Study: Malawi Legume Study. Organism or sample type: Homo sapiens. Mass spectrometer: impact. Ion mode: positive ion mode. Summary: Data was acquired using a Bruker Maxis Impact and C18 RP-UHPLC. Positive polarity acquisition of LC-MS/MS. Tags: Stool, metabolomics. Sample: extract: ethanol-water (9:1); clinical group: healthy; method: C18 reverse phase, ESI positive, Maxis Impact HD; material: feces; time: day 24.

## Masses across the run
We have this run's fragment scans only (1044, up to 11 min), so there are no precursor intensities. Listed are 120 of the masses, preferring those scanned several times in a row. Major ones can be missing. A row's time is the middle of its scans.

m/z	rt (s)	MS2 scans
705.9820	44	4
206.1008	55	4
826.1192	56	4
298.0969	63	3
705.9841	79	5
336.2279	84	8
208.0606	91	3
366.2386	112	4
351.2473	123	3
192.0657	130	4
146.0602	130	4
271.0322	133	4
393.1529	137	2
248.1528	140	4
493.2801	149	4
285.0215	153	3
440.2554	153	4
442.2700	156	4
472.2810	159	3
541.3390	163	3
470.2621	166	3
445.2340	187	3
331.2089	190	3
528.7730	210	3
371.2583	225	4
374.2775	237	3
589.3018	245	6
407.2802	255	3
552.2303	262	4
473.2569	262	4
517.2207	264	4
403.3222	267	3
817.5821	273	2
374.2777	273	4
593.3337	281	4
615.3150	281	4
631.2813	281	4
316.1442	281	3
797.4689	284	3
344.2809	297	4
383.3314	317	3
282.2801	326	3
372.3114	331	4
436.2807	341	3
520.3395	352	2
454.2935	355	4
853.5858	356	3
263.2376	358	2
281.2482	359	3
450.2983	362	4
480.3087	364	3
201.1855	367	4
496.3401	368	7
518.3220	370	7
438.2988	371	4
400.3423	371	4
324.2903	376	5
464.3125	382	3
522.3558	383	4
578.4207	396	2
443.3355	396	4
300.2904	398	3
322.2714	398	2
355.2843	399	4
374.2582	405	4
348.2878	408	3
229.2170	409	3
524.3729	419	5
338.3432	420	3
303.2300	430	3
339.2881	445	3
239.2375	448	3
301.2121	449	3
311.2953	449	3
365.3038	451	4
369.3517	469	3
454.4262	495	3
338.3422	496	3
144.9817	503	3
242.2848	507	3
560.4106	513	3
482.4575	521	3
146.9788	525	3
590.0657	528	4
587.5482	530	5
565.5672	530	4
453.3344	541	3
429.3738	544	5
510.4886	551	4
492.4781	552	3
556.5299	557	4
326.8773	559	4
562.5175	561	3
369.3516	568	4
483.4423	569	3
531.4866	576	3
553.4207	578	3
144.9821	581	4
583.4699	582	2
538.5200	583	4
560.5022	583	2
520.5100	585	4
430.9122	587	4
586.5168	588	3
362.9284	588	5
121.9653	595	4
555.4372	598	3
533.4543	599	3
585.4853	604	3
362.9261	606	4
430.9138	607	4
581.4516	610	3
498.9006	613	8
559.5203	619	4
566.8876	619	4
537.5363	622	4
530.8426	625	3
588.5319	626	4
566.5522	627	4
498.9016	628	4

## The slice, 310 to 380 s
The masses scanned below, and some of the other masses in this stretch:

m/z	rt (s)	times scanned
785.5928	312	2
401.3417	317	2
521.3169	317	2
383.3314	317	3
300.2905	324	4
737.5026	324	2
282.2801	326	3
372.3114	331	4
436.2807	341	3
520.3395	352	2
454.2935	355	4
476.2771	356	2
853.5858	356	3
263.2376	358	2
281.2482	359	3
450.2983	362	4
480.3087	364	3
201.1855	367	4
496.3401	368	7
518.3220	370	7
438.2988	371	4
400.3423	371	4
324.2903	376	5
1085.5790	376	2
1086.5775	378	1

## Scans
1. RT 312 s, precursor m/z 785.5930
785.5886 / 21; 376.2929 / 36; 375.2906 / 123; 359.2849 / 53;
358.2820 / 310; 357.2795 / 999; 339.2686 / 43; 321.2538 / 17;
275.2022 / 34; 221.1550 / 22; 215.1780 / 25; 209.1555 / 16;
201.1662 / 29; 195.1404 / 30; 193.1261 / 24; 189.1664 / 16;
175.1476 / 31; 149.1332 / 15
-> The ion is C48H81O8+. A better scan would help confirm this. Confidence 0.98.
Assigned peaks:
  m/z 339.2686 C24H35O+
  m/z 357.2795 C24H37O2+
  m/z 375.2906 C24H39O3+
  m/z 785.5886 precursor
Possible structures for C24H40O4 [2M+H]+ (probability):
  ChenoDeoxyCholic acid, CC(CCC(=O)O)C1CCC2C3C(O)CC4CC(O)CCC4(C)C3CCC12C 0.23
  Deoxycholic acid, CC(CCC(=O)O)C1CCC2C3CCC4CC(O)CCC4(C)C3CC(O)C12C 0.12
  Hyodeoxycholic acid, CC(CCC(=O)O)C1CCC2C3CC(O)C4CC(O)CCC4(C)C3CCC12C 0.08
  CC(CCC(=O)O)C1CCC2C3CCC4CC(O)CCC4(C)C3C(O)CC12C 0.07
  1beta,3alpha-Dihydroxy-5beta-cholan-24-oic Acid, CC(CCC(=O)O)C1CCC2C3CCC4CC(O)CC(O)C4(C)C3CCC12C 0.06
  other 0.44

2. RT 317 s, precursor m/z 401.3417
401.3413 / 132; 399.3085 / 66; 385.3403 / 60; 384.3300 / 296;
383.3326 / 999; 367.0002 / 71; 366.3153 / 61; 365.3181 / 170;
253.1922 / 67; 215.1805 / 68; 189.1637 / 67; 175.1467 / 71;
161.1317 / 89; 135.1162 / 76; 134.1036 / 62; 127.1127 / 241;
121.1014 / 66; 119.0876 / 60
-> Likely formula C27H44O2 ([M+H]+, ion C27H45O2+). Confidence 0.74.
Assigned peaks:
  m/z 121.1014 C9H13+
  m/z 135.1162 C10H15+
  m/z 161.1317 C12H17+
  m/z 189.1637 C14H21+
  m/z 215.1805 C16H23+
  m/z 365.3181 C27H41+
  m/z 383.3326 C27H43O+
  m/z 401.3413 precursor
Possible structures for C27H44O2 [M+H]+ (probability):
  alfacalcidol, C=C1C(=CC=C2CCCC3(C)C2CCC3C(C)CCCC(C)C)CC(O)CC1O 0.25
  cholesta-5,7-dien-3beta,25-diol, CC(CCCC(C)(C)O)C1CCC2C3=CC=C4CC(O)CCC4(C)C3CCC21C 0.10
  3beta-hydroxy-5-cholesten-26-al, CC(C=O)CCCC(C)C1CCC2C3CC=C4CC(O)CCC4(C)C3CCC12C 0.08
  Calcidiol, C=C1CCC(O)CC1=CC=C1CCCC2(C)C1CCC2C(C)CCCC(C)(C)O 0.04
  other 0.53

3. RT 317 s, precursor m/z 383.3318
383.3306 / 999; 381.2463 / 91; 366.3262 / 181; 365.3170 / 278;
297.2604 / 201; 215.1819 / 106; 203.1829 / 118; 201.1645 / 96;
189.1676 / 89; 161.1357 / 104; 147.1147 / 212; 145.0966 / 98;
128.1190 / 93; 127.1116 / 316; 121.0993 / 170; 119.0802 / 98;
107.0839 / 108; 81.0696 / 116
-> Comes out with scan 2, and the two masses fit one molecule, C27H44O2, as [M+H]+ there and [M+H-H2O]+ here. The ion is then C27H43O+.

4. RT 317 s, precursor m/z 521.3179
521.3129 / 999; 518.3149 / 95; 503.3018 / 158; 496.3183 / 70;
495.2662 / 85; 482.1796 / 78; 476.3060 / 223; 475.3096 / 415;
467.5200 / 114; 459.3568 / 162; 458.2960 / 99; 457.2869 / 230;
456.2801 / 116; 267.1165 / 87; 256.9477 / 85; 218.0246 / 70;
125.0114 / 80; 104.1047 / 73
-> Mass differences fit CH2O2 to 475.3096. No formula scored well. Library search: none.

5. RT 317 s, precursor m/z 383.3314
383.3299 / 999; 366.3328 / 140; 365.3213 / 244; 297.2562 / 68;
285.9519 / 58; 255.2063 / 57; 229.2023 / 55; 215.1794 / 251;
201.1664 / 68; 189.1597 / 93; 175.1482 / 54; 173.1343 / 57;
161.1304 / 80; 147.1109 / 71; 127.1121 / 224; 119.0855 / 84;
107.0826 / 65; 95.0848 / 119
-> Appears at about the same time as scan 2, and together they fit one molecule, C27H44O2, as [M+H]+ there and [M+H-H2O]+ here. That would make the ion C27H43O+.

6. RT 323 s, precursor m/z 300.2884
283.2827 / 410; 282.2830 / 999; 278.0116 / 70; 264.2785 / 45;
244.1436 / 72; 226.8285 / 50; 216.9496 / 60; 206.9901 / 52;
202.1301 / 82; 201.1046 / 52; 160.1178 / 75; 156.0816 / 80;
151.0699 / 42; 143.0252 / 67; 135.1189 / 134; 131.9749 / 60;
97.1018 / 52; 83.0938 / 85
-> The ion is C18H38NO2+. A better scan would help confirm this. Much of the strong signal is not assigned to this ion.

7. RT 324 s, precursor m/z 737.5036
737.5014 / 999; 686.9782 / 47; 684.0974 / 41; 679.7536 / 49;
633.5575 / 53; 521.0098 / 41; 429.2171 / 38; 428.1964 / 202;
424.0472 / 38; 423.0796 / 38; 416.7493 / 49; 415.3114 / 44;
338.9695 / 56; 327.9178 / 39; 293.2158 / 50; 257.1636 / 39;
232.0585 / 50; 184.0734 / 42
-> The ion is C36H74NaO13+. This ion alone may not settle the call.

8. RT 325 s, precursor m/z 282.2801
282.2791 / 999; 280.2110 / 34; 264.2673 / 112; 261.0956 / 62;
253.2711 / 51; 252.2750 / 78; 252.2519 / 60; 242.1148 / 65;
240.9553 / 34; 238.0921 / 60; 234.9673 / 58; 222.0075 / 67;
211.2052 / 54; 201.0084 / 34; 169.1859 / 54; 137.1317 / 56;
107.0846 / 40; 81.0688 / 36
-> Likely formula C18H35NO ([M+H]+, ion C18H36NO+).

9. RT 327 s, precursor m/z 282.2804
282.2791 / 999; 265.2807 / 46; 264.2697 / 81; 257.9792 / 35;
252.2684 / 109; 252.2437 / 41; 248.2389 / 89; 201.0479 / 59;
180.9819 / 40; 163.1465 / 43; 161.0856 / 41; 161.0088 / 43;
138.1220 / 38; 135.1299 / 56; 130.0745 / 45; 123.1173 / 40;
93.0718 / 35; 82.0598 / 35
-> Ion formula probably C18H36NO+.

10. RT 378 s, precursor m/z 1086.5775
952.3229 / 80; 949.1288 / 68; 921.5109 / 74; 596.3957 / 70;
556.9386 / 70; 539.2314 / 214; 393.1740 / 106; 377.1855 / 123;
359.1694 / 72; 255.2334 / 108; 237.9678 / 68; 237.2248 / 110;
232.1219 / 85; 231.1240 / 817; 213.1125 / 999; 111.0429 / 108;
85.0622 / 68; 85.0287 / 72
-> Ion formula probably C51H89O24+. What was isolated is the M+1 isotope of that ion.

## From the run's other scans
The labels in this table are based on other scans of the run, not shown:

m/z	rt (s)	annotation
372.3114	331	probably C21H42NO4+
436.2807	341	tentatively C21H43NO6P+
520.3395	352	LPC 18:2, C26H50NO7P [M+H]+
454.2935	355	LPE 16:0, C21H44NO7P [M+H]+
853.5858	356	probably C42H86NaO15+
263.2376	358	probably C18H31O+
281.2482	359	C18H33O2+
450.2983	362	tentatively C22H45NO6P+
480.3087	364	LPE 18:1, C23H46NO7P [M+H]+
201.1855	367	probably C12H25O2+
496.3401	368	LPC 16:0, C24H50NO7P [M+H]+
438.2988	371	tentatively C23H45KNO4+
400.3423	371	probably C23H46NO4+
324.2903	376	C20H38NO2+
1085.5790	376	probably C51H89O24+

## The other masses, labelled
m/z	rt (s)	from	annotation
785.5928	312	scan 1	probably C48H81O8+
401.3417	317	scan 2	probably C27H44O2 [M+H]+
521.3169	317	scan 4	unassigned
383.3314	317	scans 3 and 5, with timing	probably [M+H-H2O]+ of the molecule that gives 401.3417 (C27H44O2)
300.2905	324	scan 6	probably C18H38NO2+ (the spectrum may be mixed)
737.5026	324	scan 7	probably C36H74NaO13+
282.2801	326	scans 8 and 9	probably C18H35NO [M+H]+
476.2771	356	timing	probably [M+Na]+ of the molecule that gives 454.2935 (LPE 16:0)
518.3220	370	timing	probably [M+Na]+ of the molecule that gives 496.3401 (LPC 16:0)
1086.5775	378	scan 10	perhaps an isotope peak of C51H89O24+

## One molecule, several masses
- At 317 s, 2 masses probably come from one molecule, C27H44O2: 401.3417 [M+H]+ and 383.3314 [M+H-H2O]+.
- At 355 s, 2 masses probably come from one molecule, LPE 16:0 (C21H44NO7P): 454.2935 [M+H]+ and 476.2771 [M+Na]+.
- At 368 s, 2 masses probably come from one molecule, LPC 16:0 (C24H50NO7P): 496.3401 [M+H]+ and 518.3220 [M+Na]+.